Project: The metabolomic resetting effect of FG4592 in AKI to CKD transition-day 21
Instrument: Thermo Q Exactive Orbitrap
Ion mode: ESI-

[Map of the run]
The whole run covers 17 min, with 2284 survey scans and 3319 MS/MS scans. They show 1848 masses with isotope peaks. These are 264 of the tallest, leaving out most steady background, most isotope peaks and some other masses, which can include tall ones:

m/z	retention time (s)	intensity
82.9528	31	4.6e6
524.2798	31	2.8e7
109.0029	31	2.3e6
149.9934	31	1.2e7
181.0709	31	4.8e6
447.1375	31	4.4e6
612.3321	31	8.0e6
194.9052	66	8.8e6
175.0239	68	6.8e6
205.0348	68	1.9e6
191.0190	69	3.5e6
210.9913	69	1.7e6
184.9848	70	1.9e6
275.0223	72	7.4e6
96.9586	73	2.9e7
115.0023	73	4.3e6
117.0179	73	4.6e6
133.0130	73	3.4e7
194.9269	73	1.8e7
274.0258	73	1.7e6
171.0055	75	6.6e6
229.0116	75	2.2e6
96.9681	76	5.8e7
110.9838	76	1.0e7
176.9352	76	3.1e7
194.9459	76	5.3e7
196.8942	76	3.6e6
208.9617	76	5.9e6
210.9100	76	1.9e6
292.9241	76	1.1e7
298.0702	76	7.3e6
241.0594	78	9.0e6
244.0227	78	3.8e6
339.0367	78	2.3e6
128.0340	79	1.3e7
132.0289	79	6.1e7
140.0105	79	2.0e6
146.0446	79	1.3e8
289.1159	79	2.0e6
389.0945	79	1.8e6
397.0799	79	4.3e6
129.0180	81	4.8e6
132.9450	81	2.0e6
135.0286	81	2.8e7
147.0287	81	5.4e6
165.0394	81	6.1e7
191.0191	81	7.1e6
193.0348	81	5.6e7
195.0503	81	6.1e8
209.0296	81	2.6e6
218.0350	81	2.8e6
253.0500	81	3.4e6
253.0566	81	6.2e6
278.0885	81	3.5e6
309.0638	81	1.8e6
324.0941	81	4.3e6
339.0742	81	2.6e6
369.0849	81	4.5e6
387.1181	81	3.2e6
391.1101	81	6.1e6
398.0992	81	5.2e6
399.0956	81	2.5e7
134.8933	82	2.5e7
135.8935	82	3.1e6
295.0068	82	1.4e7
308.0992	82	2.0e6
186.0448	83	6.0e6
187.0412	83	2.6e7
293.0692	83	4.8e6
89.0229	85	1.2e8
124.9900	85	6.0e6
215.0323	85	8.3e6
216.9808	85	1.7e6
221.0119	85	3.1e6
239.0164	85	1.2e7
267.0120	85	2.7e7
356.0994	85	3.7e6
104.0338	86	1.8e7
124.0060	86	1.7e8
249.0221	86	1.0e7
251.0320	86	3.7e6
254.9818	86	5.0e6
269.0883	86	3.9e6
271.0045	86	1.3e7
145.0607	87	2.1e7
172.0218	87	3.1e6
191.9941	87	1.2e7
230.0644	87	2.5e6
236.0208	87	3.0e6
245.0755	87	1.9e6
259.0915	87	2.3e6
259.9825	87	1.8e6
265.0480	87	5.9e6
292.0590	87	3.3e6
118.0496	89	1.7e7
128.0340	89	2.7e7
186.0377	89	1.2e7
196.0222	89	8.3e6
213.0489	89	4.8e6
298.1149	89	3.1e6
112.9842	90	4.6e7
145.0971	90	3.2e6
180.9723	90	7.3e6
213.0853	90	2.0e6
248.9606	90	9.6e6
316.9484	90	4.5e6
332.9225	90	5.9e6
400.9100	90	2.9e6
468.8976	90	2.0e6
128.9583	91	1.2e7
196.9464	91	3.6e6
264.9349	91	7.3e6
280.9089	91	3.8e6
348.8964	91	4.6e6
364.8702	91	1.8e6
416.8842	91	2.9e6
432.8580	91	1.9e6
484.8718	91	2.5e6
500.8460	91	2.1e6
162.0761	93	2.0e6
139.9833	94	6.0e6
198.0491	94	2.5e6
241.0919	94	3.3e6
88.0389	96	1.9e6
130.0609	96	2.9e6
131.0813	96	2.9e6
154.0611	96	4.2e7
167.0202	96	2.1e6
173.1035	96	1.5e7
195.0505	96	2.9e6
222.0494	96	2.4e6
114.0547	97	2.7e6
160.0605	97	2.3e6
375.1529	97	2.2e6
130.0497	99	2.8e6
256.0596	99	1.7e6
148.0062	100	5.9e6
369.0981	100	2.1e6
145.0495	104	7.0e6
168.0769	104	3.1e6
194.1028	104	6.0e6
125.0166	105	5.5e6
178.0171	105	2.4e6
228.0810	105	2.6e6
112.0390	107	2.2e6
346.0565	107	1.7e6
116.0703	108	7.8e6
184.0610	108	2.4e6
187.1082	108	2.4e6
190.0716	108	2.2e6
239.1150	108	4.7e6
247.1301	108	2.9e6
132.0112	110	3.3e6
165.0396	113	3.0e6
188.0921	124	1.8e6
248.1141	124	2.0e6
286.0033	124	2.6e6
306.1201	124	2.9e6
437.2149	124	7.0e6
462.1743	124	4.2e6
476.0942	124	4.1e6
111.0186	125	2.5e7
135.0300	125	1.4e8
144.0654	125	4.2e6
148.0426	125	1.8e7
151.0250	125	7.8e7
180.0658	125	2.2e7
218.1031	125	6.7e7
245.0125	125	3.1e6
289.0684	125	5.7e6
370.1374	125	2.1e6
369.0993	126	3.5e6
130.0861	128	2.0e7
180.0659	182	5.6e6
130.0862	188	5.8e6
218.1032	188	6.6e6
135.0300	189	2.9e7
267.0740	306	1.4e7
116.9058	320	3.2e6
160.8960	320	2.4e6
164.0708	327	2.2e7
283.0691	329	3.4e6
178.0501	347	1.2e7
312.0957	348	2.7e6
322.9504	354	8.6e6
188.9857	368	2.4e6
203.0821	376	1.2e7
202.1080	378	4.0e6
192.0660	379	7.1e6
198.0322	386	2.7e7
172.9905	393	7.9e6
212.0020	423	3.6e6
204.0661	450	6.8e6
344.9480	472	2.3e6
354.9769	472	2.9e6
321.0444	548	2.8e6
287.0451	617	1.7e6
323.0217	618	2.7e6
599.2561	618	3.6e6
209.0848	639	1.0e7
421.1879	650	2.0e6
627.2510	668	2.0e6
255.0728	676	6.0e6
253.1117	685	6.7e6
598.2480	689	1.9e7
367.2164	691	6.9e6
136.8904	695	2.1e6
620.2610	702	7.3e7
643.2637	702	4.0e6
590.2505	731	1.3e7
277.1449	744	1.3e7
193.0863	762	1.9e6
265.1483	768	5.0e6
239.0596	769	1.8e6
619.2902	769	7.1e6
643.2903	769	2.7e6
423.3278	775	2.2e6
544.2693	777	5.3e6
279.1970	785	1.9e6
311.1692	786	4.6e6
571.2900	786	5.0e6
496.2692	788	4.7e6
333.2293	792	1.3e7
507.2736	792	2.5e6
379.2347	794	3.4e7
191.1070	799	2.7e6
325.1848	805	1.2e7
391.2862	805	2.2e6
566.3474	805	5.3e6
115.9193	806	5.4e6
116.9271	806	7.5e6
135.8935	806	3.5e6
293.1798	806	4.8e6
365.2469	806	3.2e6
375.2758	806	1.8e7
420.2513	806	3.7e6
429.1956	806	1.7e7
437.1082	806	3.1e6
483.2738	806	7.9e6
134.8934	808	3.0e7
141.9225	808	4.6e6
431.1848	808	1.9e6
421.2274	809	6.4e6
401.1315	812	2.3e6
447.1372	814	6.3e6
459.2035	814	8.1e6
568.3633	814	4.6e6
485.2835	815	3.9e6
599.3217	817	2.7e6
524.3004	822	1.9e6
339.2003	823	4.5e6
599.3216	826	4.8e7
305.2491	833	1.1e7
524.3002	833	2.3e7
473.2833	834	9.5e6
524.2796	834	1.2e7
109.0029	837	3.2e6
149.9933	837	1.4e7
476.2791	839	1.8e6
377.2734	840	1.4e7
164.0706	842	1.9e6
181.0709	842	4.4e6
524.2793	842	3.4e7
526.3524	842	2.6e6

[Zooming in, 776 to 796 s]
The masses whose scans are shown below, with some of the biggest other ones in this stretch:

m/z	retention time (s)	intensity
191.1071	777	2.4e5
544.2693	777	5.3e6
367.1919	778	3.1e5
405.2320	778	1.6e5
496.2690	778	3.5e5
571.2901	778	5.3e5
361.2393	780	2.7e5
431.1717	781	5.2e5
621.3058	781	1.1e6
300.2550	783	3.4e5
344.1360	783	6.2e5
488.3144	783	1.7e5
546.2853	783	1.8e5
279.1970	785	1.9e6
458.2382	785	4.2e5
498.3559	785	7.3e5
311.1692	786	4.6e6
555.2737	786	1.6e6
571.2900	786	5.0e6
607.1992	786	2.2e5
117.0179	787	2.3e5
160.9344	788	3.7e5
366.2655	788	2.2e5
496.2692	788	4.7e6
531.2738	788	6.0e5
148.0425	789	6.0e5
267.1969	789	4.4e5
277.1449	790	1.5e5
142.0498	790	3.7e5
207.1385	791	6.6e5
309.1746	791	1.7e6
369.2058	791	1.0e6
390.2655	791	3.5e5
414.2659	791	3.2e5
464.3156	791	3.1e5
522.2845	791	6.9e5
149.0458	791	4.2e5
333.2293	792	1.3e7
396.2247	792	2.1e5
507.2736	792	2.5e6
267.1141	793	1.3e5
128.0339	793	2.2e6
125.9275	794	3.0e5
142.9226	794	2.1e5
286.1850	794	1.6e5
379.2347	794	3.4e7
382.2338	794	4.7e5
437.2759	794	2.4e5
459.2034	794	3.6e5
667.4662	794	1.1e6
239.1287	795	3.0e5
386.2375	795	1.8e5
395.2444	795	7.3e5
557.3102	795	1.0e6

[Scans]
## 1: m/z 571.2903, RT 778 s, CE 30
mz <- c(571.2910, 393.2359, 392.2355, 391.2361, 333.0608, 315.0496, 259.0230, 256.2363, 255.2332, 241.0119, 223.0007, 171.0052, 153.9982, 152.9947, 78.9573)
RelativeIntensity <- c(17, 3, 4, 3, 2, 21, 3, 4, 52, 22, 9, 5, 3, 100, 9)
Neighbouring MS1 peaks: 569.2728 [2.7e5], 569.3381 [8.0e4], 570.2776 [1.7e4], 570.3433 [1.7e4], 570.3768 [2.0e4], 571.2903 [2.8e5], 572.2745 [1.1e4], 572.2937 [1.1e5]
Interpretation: Lipid: LPI 16:0 (C25H49O12P, [M-H]-).
Peak formulas, by exact mass: 255.2332 C16H31O2-; 152.9947 C3H6O5P-; 78.9573 O3P-

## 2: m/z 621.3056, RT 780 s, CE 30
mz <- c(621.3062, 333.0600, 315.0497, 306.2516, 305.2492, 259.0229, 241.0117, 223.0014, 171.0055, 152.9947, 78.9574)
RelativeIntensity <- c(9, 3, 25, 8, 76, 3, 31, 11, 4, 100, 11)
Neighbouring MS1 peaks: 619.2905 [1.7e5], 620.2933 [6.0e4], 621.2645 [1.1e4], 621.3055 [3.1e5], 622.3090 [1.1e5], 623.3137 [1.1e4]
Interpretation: lysophosphatidylinositol; LPI 20:3; C29H51O12P; [M-H]-.
Peak formulas, by exact mass: 315.0497 C16H11O7-; 152.9947 C3H6O5P-; 78.9574 O3P-

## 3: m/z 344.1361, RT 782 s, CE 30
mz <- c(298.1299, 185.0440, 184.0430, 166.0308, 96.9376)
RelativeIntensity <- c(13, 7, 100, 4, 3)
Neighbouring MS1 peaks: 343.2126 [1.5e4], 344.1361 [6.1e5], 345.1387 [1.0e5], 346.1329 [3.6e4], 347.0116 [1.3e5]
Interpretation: Losses from the precursor: CH2O2 to 298.1299. Ranked ion formulas (unconfirmed): C12H26NO8S-, score 0.44. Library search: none.

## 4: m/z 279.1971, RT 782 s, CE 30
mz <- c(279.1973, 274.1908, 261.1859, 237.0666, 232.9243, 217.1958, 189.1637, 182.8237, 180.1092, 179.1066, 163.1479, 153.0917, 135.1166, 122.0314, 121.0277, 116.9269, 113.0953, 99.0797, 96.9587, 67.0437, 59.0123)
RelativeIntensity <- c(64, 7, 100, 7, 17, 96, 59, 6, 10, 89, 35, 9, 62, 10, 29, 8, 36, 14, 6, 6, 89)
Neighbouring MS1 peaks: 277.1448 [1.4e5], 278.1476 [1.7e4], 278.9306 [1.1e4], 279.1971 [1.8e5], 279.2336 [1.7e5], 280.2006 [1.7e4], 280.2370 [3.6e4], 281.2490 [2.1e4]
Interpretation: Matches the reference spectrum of FA 17:3;O: C17H28O3, ion [M-H]-.
Peak formulas, by exact mass: 261.1859 C17H25O2- (H2O lost); 217.1958 C16H25- (CH2O3 lost); 189.1637 C14H21- (C3H6O3 lost); 179.1066 C11H15O2-; 163.1479 C12H19-; 135.1166 C10H15-; 113.0953 C7H13O-; 59.0123 C2H3O2-

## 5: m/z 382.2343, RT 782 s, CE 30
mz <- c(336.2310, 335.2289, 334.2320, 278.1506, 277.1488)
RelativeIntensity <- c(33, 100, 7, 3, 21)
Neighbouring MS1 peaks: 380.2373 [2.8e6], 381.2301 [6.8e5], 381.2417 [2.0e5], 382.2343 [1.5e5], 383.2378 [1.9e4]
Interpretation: Ranked ion formulas (unconfirmed): C17H37NO6P-, score 0.23. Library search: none.

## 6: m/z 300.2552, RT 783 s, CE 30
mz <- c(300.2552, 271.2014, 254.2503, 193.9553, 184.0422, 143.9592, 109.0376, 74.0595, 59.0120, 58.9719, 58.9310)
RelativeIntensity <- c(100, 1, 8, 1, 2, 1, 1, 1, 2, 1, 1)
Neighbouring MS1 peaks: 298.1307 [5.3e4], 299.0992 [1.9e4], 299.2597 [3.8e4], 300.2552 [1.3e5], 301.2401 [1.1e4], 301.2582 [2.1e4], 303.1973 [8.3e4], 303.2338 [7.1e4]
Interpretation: Losses from the precursor: CH2O2 to 254.2503. By mass alone: 74.0595 C3H8NO-, 59.0120 C2H3O2-. No confident formula. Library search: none.

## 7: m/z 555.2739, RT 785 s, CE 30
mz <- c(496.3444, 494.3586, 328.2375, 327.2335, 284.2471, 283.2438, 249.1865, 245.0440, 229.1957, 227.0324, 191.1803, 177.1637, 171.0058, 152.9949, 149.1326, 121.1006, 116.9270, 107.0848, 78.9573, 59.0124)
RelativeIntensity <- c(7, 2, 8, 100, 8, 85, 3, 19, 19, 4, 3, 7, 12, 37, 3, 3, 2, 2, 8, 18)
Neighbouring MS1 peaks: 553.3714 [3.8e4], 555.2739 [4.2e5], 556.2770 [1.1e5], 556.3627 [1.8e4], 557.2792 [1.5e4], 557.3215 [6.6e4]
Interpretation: Fragments are those of a lysophosphatidylglycerol. Mass fits LPG 22:6, C28H45O9P, as [M-H]-.
Peak formulas, by exact mass: 327.2335 C22H31O2-; 245.0440 C13H9O5-; 229.1957 C17H25-; 177.1637 C13H21-; 152.9949 C3H6O5P-; 78.9573 O3P-; 59.0124 C2H3O2-

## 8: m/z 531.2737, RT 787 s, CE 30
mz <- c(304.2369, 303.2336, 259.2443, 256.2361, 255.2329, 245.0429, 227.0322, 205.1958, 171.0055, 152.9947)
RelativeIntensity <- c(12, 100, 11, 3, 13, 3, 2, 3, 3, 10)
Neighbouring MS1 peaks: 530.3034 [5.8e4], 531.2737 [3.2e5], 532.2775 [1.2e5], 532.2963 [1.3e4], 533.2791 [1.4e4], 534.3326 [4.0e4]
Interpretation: LPG 20:4, C26H45O9P, [M-H]-; lysophosphatidylglycerol by its class-specific fragments.
Peak formulas, by exact mass: 255.2329 C16H31O2-; 152.9947 C3H6O5P-

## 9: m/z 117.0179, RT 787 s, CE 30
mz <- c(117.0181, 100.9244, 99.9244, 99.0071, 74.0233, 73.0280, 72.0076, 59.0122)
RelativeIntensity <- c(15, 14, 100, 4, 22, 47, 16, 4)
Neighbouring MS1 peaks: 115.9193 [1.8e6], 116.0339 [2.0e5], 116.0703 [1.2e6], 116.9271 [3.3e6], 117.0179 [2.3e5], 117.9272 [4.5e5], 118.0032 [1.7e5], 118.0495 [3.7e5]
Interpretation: [M-H]- of C4H6O4; best candidate, uncertain: Succinic acid, O=C(O)CCC(=O)O. The spectrum may be mixed.

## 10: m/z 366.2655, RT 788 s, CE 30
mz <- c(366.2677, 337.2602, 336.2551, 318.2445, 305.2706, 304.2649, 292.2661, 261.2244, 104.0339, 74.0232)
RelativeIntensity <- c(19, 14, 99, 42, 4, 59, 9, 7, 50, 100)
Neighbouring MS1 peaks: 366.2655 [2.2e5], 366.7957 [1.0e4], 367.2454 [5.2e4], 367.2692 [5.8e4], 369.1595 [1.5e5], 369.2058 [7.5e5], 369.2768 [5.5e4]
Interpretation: A weak lead: FA 18:2 amide of serine, C21H37NO4, [M-H]-. (p = 0.60).
Peak formulas, by exact mass: 304.2649 C20H34NO- (CH2O3 lost); 104.0339 C3H6NO3-; 74.0232 C2H4NO2-

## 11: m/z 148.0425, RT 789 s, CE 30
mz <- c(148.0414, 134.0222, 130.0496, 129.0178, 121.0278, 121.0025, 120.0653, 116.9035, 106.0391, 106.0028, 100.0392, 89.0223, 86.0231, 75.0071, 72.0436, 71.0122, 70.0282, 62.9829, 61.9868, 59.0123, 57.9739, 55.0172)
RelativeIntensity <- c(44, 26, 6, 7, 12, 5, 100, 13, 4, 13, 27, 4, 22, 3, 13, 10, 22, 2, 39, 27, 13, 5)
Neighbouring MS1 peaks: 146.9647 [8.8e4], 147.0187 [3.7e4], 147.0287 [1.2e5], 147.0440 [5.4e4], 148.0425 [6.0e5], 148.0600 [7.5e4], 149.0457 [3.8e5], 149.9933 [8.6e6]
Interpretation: Losses from the precursor: CH4S to 100.0392. By mass alone: 86.0231 C3H4NO2-, 72.0436 C3H6NO-, 71.0122 C3H3O2-, 70.0282 C3H4NO-, 59.0123 C2H3O2-. No confident formula. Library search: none.

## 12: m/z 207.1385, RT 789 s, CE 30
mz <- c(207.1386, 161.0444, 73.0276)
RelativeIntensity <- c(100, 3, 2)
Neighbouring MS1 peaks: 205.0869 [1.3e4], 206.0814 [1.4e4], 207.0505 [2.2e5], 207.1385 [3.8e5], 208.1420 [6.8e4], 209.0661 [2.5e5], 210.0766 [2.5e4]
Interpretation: The ion is C13H19O2-. This scan alone may not settle the call.

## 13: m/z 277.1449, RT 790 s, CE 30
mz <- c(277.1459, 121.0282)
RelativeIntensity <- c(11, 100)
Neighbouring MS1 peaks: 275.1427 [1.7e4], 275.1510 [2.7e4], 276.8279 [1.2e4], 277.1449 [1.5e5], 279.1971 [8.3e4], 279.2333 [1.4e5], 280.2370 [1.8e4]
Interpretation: Tentative composition C16H21O4-. (p = 0.74).
Peak formulas, by exact mass: 121.0282 C7H5O2-

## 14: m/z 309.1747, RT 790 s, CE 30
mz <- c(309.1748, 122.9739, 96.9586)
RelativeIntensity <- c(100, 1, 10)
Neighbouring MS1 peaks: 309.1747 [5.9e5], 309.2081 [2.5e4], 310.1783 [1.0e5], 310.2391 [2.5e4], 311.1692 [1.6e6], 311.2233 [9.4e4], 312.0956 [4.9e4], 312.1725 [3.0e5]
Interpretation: Likely C12-ae1s (tentative), CCCCCCCCCCCCOCCOS(=O)(=O)O or a close isomer (C14H30O5S, [M-H]-). (p = 0.81).
Peak formulas, by exact mass: 122.9739 C2H3O4S-; 96.9586 HO4S-

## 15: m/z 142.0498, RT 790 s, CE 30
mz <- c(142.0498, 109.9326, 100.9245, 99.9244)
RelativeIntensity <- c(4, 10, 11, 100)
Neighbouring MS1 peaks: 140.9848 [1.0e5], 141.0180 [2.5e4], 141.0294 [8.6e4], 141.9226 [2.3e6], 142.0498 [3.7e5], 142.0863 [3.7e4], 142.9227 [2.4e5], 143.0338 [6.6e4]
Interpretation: Likely inorganic or metal-containing ion. (p = 0.80) The spectrum may be mixed.

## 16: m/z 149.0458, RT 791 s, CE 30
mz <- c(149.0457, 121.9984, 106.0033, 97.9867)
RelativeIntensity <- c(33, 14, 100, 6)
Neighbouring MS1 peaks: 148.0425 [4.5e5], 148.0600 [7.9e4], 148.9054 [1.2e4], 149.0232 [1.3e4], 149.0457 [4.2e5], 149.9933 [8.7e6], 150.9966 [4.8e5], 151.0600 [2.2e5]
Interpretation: The ion is C5H9O5-. Another ion of the same compound would help confirm this. Some main peaks are unassigned, so the spectrum may be mixed.

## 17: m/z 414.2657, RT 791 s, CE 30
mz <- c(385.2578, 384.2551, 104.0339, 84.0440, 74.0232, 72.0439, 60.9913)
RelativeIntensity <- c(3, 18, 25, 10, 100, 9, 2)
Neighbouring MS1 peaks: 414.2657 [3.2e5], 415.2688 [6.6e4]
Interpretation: Probably FA 22:6 amide of serine, C25H37NO4, as [M-H]-. (p = 0.84).
Peak formulas, by exact mass: 384.2551 C24H34NO3- (CH2O lost); 104.0339 C3H6NO3-; 84.0440 C4H6NO-; 74.0232 C2H4NO2-; 72.0439 C3H6NO-

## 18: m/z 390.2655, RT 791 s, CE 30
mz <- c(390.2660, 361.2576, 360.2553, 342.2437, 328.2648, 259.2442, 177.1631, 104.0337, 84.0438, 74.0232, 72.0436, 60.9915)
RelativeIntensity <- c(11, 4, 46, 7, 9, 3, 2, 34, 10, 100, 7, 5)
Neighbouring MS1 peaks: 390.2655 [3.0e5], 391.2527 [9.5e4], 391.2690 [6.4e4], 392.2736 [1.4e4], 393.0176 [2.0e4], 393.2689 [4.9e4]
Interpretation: A weak lead: FA 20:4 amide of serine, C23H37NO4, [M-H]-. (p = 0.67).
Peak formulas, by exact mass: 342.2437 C22H32NO2- (CH4O2 lost); 328.2648 C22H34NO- (CH2O3 lost); 104.0337 C3H6NO3-; 84.0438 C4H6NO-; 74.0232 C2H4NO2-; 72.0436 C3H6NO-; 60.9915 CHO3-

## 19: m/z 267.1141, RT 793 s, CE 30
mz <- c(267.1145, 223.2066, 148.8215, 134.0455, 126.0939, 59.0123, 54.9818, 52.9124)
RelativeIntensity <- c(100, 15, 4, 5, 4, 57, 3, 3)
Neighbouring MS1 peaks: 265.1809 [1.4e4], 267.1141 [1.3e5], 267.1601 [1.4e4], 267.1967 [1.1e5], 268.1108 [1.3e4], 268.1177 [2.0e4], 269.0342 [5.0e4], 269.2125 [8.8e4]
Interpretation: By mass alone: 59.0123 C2H3O2-. Ranked ion formulas (unconfirmed): C16H15N2O2-, score 0.68. The first would be C16H16N2O2 as [M-H]-. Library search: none.

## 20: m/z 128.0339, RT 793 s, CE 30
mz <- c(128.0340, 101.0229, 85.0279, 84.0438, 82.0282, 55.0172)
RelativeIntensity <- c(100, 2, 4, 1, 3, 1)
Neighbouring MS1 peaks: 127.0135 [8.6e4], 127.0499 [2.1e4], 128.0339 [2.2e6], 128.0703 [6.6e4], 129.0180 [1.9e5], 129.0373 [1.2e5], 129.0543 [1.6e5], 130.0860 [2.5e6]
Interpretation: Tentative composition C5H6NO3-. This scan alone may not settle the call. (p = 0.89).
Peak formulas, by exact mass: 128.0340 precursor; 101.0229 C4H5O3- (HCN lost); 85.0279 C4H5O2- (HNCO lost); 84.0438 C4H6NO- (CO2 lost); 82.0282 C4H4NO- (CH2O2 lost); 55.0172 C3H3O- (C2H3NO2 lost)

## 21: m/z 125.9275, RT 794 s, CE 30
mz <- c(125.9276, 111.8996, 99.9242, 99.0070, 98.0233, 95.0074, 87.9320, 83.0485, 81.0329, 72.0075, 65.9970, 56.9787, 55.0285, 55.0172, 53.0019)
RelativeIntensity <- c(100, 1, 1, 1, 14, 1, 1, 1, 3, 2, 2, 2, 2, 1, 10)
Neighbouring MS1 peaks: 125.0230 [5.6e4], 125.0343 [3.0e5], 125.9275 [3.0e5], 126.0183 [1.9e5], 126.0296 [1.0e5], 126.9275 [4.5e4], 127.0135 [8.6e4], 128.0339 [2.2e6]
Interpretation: No confident formula. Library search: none. The spectrum may be mixed.

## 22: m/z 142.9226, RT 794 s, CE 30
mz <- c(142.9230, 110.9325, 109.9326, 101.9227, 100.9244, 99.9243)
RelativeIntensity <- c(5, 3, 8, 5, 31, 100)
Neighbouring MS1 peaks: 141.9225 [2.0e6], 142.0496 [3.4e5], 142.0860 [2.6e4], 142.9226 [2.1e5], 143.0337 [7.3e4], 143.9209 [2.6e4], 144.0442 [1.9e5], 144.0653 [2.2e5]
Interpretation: Likely inorganic or metal-containing ion. (p = 0.80)

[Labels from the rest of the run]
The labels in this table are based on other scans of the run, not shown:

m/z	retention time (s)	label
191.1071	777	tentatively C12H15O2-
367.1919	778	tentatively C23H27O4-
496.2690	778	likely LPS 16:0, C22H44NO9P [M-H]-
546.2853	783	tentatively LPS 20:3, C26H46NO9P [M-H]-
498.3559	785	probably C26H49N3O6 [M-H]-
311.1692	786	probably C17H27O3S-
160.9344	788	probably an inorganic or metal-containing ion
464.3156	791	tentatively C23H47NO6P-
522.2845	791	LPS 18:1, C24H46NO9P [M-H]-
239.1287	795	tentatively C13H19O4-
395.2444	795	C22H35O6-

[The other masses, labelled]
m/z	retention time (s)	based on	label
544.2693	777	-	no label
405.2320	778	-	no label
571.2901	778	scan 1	LPI 16:0, C25H49O12P [M-H]-
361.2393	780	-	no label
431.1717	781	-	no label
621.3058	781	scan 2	LPI 20:3, C29H51O12P [M-H]-
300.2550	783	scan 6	no label
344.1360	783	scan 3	no label
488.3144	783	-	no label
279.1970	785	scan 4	putatively FA 17:3;O, C17H28O3 [M-H]-
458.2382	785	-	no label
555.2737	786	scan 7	LPG 22:6, C28H45O9P [M-H]-
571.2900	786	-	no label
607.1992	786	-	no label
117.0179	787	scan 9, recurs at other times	tentatively Succinic acid, C4H6O4 [M-H]- (the spectrum may be mixed) (perhaps background, or a peak's tail)
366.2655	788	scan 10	tentatively FA 18:2 amide of serine, C21H37NO4 [M-H]-
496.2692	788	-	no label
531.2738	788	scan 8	LPG 20:4, C26H45O9P [M-H]-
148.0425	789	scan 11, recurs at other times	no label (perhaps background, or a peak's tail)
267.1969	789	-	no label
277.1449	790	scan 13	tentatively C16H21O4-
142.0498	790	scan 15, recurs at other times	probably an inorganic or metal-containing ion (perhaps background, or a peak's tail)
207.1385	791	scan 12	probably C13H19O2-
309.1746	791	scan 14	likely C12-ae1s (tentative) or an isomer, C14H30O5S [M-H]-, usually a lab contaminant
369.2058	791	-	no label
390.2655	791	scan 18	tentatively FA 20:4 amide of serine, C23H37NO4 [M-H]-
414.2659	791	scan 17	likely FA 22:6 amide of serine, C25H37NO4 [M-H]-
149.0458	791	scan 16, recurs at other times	probably C5H9O5- (the spectrum may be mixed) (perhaps background, or a peak's tail)
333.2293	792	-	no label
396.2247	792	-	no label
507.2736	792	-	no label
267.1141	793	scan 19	no label
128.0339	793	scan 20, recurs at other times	tentatively C5H6NO3- (perhaps background, or a peak's tail)
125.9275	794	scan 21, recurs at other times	no label (perhaps background, or a peak's tail)
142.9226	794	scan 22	probably an inorganic or metal-containing ion
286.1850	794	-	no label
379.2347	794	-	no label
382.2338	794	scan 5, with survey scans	probably an isotope peak of 379.2347
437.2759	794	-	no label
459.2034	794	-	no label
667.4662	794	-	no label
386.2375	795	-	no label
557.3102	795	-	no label